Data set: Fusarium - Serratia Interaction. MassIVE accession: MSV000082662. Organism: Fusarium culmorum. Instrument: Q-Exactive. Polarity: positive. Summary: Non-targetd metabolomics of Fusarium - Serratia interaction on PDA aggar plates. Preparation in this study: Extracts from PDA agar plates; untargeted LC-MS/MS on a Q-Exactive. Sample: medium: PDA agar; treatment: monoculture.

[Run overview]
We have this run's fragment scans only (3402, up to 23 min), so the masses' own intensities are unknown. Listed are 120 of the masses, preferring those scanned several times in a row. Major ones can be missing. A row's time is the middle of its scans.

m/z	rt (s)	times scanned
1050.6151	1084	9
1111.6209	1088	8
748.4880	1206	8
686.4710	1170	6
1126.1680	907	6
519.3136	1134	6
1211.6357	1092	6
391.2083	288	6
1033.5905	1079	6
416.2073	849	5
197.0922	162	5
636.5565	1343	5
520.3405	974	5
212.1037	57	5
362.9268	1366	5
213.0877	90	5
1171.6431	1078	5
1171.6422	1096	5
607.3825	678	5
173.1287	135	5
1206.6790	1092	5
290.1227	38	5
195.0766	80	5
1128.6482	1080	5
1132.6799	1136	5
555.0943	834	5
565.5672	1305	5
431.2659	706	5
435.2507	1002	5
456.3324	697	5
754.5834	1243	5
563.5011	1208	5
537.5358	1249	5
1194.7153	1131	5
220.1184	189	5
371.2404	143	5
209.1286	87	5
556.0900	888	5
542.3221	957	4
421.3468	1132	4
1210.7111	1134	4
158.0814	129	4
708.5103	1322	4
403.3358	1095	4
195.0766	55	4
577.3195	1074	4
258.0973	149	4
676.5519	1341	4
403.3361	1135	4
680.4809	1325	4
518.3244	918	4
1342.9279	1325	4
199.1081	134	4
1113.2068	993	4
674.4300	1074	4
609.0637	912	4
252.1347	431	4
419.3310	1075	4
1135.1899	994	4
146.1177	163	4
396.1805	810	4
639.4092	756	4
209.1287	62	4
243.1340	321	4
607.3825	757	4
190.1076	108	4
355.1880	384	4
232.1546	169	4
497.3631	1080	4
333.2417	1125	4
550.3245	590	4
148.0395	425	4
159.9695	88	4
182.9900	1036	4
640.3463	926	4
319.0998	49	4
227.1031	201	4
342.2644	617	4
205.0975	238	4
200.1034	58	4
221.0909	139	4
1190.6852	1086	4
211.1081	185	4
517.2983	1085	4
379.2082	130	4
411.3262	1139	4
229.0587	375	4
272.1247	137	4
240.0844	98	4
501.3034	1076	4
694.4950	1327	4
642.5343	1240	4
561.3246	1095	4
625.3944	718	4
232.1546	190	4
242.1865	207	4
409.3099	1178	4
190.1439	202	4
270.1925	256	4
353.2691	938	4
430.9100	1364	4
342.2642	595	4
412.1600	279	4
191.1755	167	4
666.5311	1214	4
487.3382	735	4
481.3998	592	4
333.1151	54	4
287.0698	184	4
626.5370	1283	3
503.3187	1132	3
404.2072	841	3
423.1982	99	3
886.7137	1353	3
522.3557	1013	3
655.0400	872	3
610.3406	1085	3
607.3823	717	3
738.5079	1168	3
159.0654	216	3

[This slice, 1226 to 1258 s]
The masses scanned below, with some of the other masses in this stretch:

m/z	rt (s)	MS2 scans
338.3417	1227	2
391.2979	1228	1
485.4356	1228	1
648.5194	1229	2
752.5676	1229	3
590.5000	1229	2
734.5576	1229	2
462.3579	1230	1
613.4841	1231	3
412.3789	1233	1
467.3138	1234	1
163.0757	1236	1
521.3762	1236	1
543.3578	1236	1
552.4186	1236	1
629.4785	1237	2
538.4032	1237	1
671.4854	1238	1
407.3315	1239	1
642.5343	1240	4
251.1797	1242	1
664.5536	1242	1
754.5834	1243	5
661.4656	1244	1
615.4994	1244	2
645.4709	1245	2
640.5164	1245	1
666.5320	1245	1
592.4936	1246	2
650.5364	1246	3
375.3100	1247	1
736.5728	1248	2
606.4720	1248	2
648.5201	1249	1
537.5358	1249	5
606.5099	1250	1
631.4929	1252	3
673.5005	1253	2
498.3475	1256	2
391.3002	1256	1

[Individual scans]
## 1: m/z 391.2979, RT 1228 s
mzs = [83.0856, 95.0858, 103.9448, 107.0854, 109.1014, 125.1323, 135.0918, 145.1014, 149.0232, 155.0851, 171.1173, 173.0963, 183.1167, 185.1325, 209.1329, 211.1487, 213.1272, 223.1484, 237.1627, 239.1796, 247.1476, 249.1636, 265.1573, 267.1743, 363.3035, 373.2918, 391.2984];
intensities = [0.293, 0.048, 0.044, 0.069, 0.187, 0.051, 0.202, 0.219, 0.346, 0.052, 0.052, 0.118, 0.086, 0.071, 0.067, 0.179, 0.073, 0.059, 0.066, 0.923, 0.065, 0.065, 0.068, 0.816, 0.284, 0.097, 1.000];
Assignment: Best ion formula, uncertain: C28H39O+. (p = 0.69).
Peak formulas, by exact mass: 83.0856 = C6H11+ | 95.0858 = C7H11+ | 107.0854 = C8H11+ | 109.1014 = C8H13+ | 125.1323 = C9H17+ | 145.1014 = C11H13+ | 155.0851 = C12H11+ | 171.1173 = C13H15+ | 173.0963 = C12H13O+ | 183.1167 = C14H15+ | 185.1325 = C14H17+ | 209.1329 = C16H17+ | 211.1487 = C16H19+ | 213.1272 = C15H17O+ | 223.1484 = C17H19+ | 237.1627 = C18H21+ | 239.1796 = C18H23+ | 247.1476 = C19H19+ | 249.1636 = C19H21+ | 265.1573 = C19H21O+ | 267.1743 = C19H23O+ | 363.3035 = C27H39+ | 391.2984 = C28H39O+ precursor

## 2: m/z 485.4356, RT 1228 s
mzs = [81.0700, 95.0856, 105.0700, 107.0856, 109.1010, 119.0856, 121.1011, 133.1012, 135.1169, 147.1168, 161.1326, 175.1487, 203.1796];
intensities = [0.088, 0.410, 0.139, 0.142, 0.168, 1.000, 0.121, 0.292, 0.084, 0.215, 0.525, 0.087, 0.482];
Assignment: Precursor ion composition C33H57O2+; no structure assigned.
Peak formulas, by exact mass: 81.0700 = C6H9+ | 95.0856 = C7H11+ | 105.0700 = C8H9+ | 107.0856 = C8H11+ | 109.1010 = C8H13+ | 119.0856 = C9H11+ | 121.1011 = C9H13+ | 133.1012 = C10H13+ | 135.1169 = C10H15+ | 147.1168 = C11H15+ | 161.1326 = C12H17+ | 175.1487 = C13H19+ | 203.1796 = C15H23+

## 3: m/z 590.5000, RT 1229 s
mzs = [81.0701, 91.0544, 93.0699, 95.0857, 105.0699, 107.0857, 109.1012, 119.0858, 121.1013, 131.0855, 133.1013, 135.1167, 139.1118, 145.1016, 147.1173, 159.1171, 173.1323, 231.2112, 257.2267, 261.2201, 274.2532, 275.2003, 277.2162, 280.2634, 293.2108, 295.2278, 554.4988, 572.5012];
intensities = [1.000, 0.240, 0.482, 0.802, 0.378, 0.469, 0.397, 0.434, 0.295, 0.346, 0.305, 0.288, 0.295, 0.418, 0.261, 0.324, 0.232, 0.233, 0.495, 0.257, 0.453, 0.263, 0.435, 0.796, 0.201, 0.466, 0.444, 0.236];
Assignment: Candidate ion formulas, none certain: C33H68NO7+ 0.84. Under C33H68NO7+: peaks explained: 295.2278 C18H31O3+, 293.2108 C18H29O3+, 280.2634 C18H34NO+, 277.2162 C18H29O2+, 275.2003 C18H27O2+, 274.2532 C19H32N+, 261.2201 C18H29O+, 257.2267 C19H29+, 231.2112 C17H27+, 173.1323 C13H17+, 159.1171 C12H15+, 147.1173 C11H15+, 145.1016 C11H13+, 139.1118 C9H15O+, 135.1167 C10H15+, 133.1013 C10H13+, 131.0855 C10H11+, 121.1013 C9H13+, 119.0858 C9H11+, 109.1012 C8H13+, 107.0857 C8H11+, 105.0699 C8H9+, 95.0857 C7H11+, 93.0699 C7H9+, 91.0544 C7H7+, 81.0701 C6H9+. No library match.

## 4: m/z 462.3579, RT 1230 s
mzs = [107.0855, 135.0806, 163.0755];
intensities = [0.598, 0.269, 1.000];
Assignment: The ion is C28H48NO4+. (p = 0.97).
Peak formulas, by exact mass: 107.0855 = C8H11+ | 135.0806 = C9H11O+ | 163.0755 = C10H11O2+

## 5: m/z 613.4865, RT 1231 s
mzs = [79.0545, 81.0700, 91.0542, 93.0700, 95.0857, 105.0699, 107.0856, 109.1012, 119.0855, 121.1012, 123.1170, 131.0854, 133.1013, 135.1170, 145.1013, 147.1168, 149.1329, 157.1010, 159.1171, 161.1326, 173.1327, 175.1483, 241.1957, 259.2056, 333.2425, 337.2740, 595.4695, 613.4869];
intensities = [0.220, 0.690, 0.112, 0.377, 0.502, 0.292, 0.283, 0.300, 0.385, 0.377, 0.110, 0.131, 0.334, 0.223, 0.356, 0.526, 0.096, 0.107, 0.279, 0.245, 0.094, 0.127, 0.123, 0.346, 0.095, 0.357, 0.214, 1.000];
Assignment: The ion is C39H65O5+. (p = 1.00). Class: Glycerolipids.
Peak formulas, by exact mass: 79.0545 = C6H7+ | 81.0700 = C6H9+ | 91.0542 = C7H7+ | 93.0700 = C7H9+ | 95.0857 = C7H11+ | 105.0699 = C8H9+ | 107.0856 = C8H11+ | 109.1012 = C8H13+ | 119.0855 = C9H11+ | 121.1012 = C9H13+ | 123.1170 = C9H15+ | 131.0854 = C10H11+ | 133.1013 = C10H13+ | 135.1170 = C10H15+ | 145.1013 = C11H13+ | 147.1168 = C11H15+ | 149.1329 = C11H17+ | 157.1010 = C12H13+ | 159.1171 = C12H15+ | 161.1326 = C12H17+ | 173.1327 = C13H17+ | 175.1483 = C13H19+ | 241.1957 = C18H25+ | 259.2056 = C18H27O+ | 333.2425 = C21H33O3+ | 337.2740 = C21H37O3+ | 595.4695 = C39H63O4+ | 613.4869 = C39H65O5+ precursor

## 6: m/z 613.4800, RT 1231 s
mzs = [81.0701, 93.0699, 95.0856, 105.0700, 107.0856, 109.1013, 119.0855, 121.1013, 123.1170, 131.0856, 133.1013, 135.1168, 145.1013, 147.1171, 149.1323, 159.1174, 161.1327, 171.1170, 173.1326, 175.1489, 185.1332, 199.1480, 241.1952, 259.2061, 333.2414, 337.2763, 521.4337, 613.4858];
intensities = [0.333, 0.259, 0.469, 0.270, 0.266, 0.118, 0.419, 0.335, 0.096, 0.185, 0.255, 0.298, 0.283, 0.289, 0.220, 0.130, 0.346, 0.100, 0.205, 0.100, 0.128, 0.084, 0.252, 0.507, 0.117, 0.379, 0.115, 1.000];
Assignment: The ion is C39H65O5+. (p = 1.00). Class: Glycerolipids.
Peak formulas, by exact mass: 81.0701 = C6H9+ | 93.0699 = C7H9+ | 95.0856 = C7H11+ | 105.0700 = C8H9+ | 107.0856 = C8H11+ | 109.1013 = C8H13+ | 119.0855 = C9H11+ | 121.1013 = C9H13+ | 123.1170 = C9H15+ | 131.0856 = C10H11+ | 133.1013 = C10H13+ | 135.1168 = C10H15+ | 145.1013 = C11H13+ | 147.1171 = C11H15+ | 149.1323 = C11H17+ | 159.1174 = C12H15+ | 161.1327 = C12H17+ | 171.1170 = C13H15+ | 173.1326 = C13H17+ | 175.1489 = C13H19+ | 185.1332 = C14H17+ | 199.1480 = C15H19+ | 241.1952 = C18H25+ | 259.2061 = C18H27O+ | 333.2414 = C21H33O3+ | 521.4337 = C36H57O2+ | 613.4858 = C39H65O5+ precursor

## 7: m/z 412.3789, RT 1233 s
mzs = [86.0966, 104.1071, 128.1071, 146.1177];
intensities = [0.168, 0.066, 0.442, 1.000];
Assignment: Ion C25H50NO3+, likely [M+H]+ of C25H49NO3; structure open. (p = 0.96). Class: Fatty Acyls.
Peak formulas, by exact mass: 86.0966 = C5H12N+ | 104.1071 = C5H14NO+ | 128.1071 = C7H14NO+ | 146.1177 = C7H16NO2+

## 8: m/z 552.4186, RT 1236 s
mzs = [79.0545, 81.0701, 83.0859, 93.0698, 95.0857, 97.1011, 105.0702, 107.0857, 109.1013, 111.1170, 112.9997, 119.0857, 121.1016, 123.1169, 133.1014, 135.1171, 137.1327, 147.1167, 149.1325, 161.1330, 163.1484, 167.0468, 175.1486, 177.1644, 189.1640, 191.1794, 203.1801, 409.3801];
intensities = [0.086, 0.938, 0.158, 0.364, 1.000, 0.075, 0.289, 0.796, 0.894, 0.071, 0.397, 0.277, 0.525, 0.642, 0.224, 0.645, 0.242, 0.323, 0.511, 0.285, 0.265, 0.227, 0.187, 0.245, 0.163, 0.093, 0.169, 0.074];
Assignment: Candidate ion formulas, none certain: C32H59NO4P+ 0.77. Top candidate: [M+H]+ of C32H58NO4P. Under C32H59NO4P+: fragment formulas: 203.1801 C15H23+, 191.1794 C14H23+, 189.1640 C14H21+, 177.1644 C13H21+, 175.1486 C13H19+, 167.0468 C5H12O4P+, 163.1484 C12H19+, 161.1330 C12H17+, 149.1325 C11H17+, 147.1167 C11H15+, 137.1327 C10H17+, 135.1171 C10H15+, 133.1014 C10H13+, 123.1169 C9H15+, 121.1016 C9H13+, 119.0857 C9H11+, 112.9997 CH6O4P+, 111.1170 C8H15+, 109.1013 C8H13+, 107.0857 C8H11+, 105.0702 C8H9+, 97.1011 C7H13+, 95.0857 C7H11+, 93.0698 C7H9+, 83.0859 C6H11+, 81.0701 C6H9+, 79.0545 C6H7+. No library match.

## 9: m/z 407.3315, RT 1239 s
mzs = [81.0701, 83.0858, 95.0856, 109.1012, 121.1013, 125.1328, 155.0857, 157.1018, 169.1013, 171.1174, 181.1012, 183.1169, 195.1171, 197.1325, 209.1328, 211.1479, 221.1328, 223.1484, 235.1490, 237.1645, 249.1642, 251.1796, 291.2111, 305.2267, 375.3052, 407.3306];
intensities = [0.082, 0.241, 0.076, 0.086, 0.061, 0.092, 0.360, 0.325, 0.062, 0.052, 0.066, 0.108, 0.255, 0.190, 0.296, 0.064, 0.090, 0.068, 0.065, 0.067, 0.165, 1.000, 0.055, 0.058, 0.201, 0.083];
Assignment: The ion is C29H43O+. (p = 1.00).
Peak formulas, by exact mass: 81.0701 = C6H9+ | 83.0858 = C6H11+ | 95.0856 = C7H11+ | 109.1012 = C8H13+ | 121.1013 = C9H13+ | 125.1328 = C9H17+ | 155.0857 = C12H11+ | 157.1018 = C12H13+ | 169.1013 = C13H13+ | 171.1174 = C13H15+ | 181.1012 = C14H13+ | 183.1169 = C14H15+ | 195.1171 = C15H15+ | 197.1325 = C15H17+ | 209.1328 = C16H17+ | 211.1479 = C16H19+ | 221.1328 = C17H17+ | 223.1484 = C17H19+ | 235.1490 = C18H19+ | 237.1645 = C18H21+ | 249.1642 = C19H21+ | 251.1796 = C19H23+ | 291.2111 = C22H27+ | 305.2267 = C23H29+ | 375.3052 = C28H39+ | 407.3306 = C29H43O+ precursor
Possible structures for C29H46O3 [M+H-2H2O]+ (probability): COC1C=C2C(=CCC3(C)C2CCC3C(C)C=CC(C)C(C)C)C2(C)CCC(O)CC12O 13% | COC1C2=C3CCC(C(C)C=CC(C)C(C)C)C3(C)CCC2C2(C)CCC(O)CC23OC13 4% | not listed 83%

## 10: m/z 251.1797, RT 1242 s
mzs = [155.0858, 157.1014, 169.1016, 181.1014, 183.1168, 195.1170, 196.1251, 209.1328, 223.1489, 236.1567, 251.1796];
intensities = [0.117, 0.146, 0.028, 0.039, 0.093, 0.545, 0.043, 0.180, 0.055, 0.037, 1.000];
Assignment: The ion is C19H23+. Possibly formed in the source. (p = 0.99).
Peak formulas, by exact mass: 155.0858 = C12H11+ | 157.1014 = C12H13+ | 169.1016 = C13H13+ | 181.1014 = C14H13+ | 183.1168 = C14H15+ | 195.1170 = C15H15+ | 209.1328 = C16H17+ | 223.1489 = C17H19+ | 251.1796 = C19H23+ precursor

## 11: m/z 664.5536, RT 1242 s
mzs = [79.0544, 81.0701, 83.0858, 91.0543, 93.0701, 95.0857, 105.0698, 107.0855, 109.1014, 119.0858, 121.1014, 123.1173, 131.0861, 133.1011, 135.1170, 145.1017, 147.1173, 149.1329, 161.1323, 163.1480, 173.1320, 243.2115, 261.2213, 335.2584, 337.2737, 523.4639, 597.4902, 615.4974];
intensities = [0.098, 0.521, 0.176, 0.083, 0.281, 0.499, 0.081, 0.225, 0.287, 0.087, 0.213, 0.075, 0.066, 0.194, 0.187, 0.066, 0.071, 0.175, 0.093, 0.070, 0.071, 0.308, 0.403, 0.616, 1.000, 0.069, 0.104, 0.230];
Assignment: Best ion formula, uncertain: C40H74NO6+.
Peak formulas, by exact mass: 79.0544 = C6H7+ | 81.0701 = C6H9+ | 83.0858 = C6H11+ | 91.0543 = C7H7+ | 93.0701 = C7H9+ | 95.0857 = C7H11+ | 105.0698 = C8H9+ | 107.0855 = C8H11+ | 109.1014 = C8H13+ | 119.0858 = C9H11+ | 121.1014 = C9H13+ | 123.1173 = C9H15+ | 131.0861 = C10H11+ | 133.1011 = C10H13+ | 135.1170 = C10H15+ | 145.1017 = C11H13+ | 147.1173 = C11H15+ | 149.1329 = C11H17+ | 161.1323 = C12H17+ | 163.1480 = C12H19+ | 173.1320 = C13H17+ | 243.2115 = C18H27+ | 261.2213 = C18H29O+ | 335.2584 = C21H35O3+ | 337.2737 = C21H37O3+ | 597.4902 = C39H65O4+ | 615.4974 = C39H67O5+

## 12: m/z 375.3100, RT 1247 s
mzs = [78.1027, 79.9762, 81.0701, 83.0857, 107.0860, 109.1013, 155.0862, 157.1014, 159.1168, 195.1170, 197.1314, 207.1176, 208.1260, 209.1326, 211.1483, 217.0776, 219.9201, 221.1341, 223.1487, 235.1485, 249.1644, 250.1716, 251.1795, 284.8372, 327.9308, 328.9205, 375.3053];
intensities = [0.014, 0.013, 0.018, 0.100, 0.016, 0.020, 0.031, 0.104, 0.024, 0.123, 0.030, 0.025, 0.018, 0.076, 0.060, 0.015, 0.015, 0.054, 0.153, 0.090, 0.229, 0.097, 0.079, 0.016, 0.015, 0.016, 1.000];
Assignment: By mass alone: 159.1168 C12H15+, 157.1014 C12H13+, 155.0862 C12H11+, 109.1013 C8H13+, 107.0860 C8H11+, 83.0857 C6H11+, 81.0701 C6H9+. Formula: undetermined. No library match.

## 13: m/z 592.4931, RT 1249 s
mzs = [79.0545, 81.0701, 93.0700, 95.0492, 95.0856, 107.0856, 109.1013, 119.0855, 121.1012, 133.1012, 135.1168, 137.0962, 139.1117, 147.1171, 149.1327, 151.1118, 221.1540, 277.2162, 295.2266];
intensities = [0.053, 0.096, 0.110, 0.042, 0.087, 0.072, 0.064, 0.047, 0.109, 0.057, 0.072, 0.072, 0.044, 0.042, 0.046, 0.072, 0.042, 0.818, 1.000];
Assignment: Ion C36H66NO5+, likely [M+NH4]+ of C36H62O5; structure open. (p = 0.85).
Peak formulas, by exact mass: 79.0545 = C6H7+ | 81.0701 = C6H9+ | 93.0700 = C7H9+ | 95.0492 = C6H7O+ | 95.0856 = C7H11+ | 107.0856 = C8H11+ | 109.1013 = C8H13+ | 119.0855 = C9H11+ | 121.1012 = C9H13+ | 133.1012 = C10H13+ | 135.1168 = C10H15+ | 137.0962 = C9H13O+ | 139.1117 = C9H15O+ | 147.1171 = C11H15+ | 149.1327 = C11H17+ | 151.1118 = C10H15O+ | 221.1540 = C14H21O2+ | 277.2162 = C18H29O2+ | 295.2266 = C18H31O3+

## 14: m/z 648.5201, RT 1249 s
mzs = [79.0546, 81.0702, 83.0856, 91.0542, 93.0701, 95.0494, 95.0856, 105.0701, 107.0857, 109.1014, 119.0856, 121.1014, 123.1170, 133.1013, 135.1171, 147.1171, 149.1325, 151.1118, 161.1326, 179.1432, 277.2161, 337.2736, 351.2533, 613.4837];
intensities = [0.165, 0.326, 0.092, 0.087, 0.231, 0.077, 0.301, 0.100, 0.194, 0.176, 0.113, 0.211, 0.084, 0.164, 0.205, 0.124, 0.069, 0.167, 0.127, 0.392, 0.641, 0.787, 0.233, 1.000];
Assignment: Best ion formula, uncertain: C39H70NO6+.
Peak formulas, by exact mass: 79.0546 = C6H7+ | 81.0702 = C6H9+ | 83.0856 = C6H11+ | 91.0542 = C7H7+ | 93.0701 = C7H9+ | 95.0494 = C6H7O+ | 95.0856 = C7H11+ | 105.0701 = C8H9+ | 107.0857 = C8H11+ | 109.1014 = C8H13+ | 119.0856 = C9H11+ | 121.1014 = C9H13+ | 123.1170 = C9H15+ | 133.1013 = C10H13+ | 135.1171 = C10H15+ | 147.1171 = C11H15+ | 149.1325 = C11H17+ | 151.1118 = C10H15O+ | 161.1326 = C12H17+ | 179.1432 = C12H19O+ | 277.2161 = C18H29O2+ | 337.2736 = C21H37O3+ | 351.2533 = C21H35O4+ | 613.4837 = C39H65O5+

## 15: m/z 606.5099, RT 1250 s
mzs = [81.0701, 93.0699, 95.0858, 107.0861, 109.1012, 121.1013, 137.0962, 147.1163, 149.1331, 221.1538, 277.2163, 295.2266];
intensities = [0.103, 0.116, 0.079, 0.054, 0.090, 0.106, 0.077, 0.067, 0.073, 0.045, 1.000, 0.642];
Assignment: Best ion formula, uncertain: C37H68NO5+.
Peak formulas, by exact mass: 81.0701 = C6H9+ | 93.0699 = C7H9+ | 95.0858 = C7H11+ | 107.0861 = C8H11+ | 109.1012 = C8H13+ | 121.1013 = C9H13+ | 137.0962 = C9H13O+ | 147.1163 = C11H15+ | 149.1331 = C11H17+ | 221.1538 = C14H21O2+ | 277.2163 = C18H29O2+ | 295.2266 = C18H31O3+

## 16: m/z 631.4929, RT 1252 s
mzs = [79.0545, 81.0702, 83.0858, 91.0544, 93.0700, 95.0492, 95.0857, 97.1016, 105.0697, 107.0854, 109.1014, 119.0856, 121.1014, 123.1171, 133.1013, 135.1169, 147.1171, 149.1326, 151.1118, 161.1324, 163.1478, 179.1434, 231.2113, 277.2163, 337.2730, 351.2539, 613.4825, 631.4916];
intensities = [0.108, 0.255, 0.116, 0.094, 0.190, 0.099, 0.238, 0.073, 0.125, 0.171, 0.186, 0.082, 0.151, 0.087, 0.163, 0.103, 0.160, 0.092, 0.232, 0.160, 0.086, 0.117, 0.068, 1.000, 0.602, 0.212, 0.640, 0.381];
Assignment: Ion C39H67O6+, likely [M+H]+ of C39H66O6; structure open. (p = 0.93). Class: Glycerolipids.
Peak formulas, by exact mass: 79.0545 = C6H7+ | 81.0702 = C6H9+ | 83.0858 = C6H11+ | 91.0544 = C7H7+ | 93.0700 = C7H9+ | 95.0492 = C6H7O+ | 95.0857 = C7H11+ | 97.1016 = C7H13+ | 105.0697 = C8H9+ | 107.0854 = C8H11+ | 109.1014 = C8H13+ | 119.0856 = C9H11+ | 121.1014 = C9H13+ | 123.1171 = C9H15+ | 133.1013 = C10H13+ | 135.1169 = C10H15+ | 147.1171 = C11H15+ | 149.1326 = C11H17+ | 151.1118 = C10H15O+ | 161.1324 = C12H17+ | 163.1478 = C12H19+ | 179.1434 = C12H19O+ | 231.2113 = C17H27+ | 277.2163 = C18H29O2+ | 337.2730 = C21H37O3+ | 351.2539 = C21H35O4+ | 613.4825 = C39H65O5+ | 631.4916 = C39H67O6+ precursor

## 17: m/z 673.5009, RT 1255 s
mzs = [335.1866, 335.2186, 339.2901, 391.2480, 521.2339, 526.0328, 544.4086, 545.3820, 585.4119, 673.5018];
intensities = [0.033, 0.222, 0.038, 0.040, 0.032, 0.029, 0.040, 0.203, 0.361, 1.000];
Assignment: Best ion formula, uncertain: C39H70NaO7+.
Peak formulas, by exact mass: 335.1866 = C19H27O5+ | 335.2186 = C18H32NaO4+ | 339.2901 = C21H39O3+ | 544.4086 = C32H57NaO5+• | 545.3820 = C31H54NaO6+ | 585.4119 = C34H58NaO6+ | 673.5018 = C39H70NaO7+ precursor

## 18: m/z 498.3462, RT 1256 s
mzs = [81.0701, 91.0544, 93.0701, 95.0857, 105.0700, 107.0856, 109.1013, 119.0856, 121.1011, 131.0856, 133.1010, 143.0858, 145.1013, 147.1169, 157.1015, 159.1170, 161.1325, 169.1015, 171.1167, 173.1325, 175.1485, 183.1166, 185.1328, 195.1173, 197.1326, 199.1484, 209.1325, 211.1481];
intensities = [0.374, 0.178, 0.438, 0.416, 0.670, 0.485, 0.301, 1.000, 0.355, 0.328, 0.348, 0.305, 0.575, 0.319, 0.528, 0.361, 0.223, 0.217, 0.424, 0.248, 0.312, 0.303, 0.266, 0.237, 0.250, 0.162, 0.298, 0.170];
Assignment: By mass alone: 173.1325 C13H17+, 171.1167 C13H15+, 169.1015 C13H13+, 161.1325 C12H17+, 159.1170 C12H15+, 157.1015 C12H13+, 147.1169 C11H15+, 145.1013 C11H13+, 143.0858 C11H11+, 133.1010 C10H13+, 131.0856 C10H11+, 121.1011 C9H13+, 119.0856 C9H11+, 109.1013 C8H13+, 107.0856 C8H11+, 105.0700 C8H9+, 95.0857 C7H11+, 93.0701 C7H9+, 91.0544 C7H7+, 81.0701 C6H9+. Possible markers: 91.0544 (benzyl or tropylium). Formula: undetermined. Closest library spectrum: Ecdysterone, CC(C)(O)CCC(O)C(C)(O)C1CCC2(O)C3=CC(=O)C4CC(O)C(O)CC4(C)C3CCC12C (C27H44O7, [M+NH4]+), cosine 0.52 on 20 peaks; too weak to name it.

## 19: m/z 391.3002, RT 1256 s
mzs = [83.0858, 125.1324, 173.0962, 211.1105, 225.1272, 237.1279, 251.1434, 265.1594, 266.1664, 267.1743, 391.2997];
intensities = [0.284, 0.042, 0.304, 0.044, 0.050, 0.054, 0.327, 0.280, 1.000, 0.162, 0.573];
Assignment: Best ion formula, uncertain: C28H39O+. This spectrum alone may not be enough to confirm it. (p = 0.52).
Peak formulas, by exact mass: 83.0858 = C6H11+ | 125.1324 = C9H17+ | 173.0962 = C12H13O+ | 225.1272 = C16H17O+ | 237.1279 = C17H17O+ | 251.1434 = C18H19O+ | 265.1594 = C19H21O+ | 266.1664 = C19H22O+• | 267.1743 = C19H23O+ | 391.2997 = C28H39O+ precursor

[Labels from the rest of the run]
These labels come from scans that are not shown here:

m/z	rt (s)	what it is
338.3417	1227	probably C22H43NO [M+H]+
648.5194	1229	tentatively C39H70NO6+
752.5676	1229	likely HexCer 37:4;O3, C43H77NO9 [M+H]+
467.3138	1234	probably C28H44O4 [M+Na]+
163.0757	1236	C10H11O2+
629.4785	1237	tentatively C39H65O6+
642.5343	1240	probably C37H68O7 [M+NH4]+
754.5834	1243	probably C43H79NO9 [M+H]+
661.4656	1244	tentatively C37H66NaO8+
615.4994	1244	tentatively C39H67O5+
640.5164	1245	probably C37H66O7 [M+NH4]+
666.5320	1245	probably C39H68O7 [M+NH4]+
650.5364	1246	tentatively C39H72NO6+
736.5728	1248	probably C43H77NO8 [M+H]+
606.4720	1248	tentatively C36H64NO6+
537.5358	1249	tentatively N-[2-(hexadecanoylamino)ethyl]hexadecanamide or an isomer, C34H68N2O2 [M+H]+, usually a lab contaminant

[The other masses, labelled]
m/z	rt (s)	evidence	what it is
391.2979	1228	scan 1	tentatively C28H39O+
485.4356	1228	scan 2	C33H57O2+
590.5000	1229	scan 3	unknown
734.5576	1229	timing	probably [M+H-H2O]+ of the molecule that gives 752.5676 (likely HexCer 37:4;O3)
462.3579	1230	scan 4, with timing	probably [M+NH4]+ of the molecule that gives 467.3138 (C28H44O4)
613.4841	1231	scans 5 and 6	C39H65O5+
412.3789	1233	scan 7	probably C25H49NO3 [M+H]+
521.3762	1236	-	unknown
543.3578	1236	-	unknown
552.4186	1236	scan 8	unknown
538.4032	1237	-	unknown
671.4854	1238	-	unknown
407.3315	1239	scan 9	C29H43O+
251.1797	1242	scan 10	C19H23+
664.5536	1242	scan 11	tentatively C40H74NO6+
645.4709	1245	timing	probably [M+Na]+ of the molecule that gives 640.5164 (C37H66O7)
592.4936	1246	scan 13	probably C36H62O5 [M+NH4]+
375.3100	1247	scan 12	unknown
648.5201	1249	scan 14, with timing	probably [M+NH4]+ of the molecule that gives 631.4929 (C39H66O6)
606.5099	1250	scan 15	tentatively C37H68NO5+
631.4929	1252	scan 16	probably C39H66O6 [M+H]+
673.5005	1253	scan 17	tentatively C39H70NaO7+
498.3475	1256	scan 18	unknown
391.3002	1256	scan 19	tentatively C28H39O+

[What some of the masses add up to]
- At 1229 s, 2 masses probably come from one molecule, likely HexCer 37:4;O3 (C43H77NO9): 752.5676 [M+H]+ and 734.5576 [M+H-H2O]+.
- At 1234 s, 2 masses probably come from one molecule, C28H44O4: 467.3138 [M+Na]+ and 462.3579 [M+NH4]+.
- At 1245 s, 2 masses probably come from one molecule, C37H66O7: 640.5164 [M+NH4]+ and 645.4709 [M+Na]+.
- At 1252 s, 2 masses probably come from one molecule, C39H66O6: 631.4929 [M+H]+ and 648.5201 [M+NH4]+.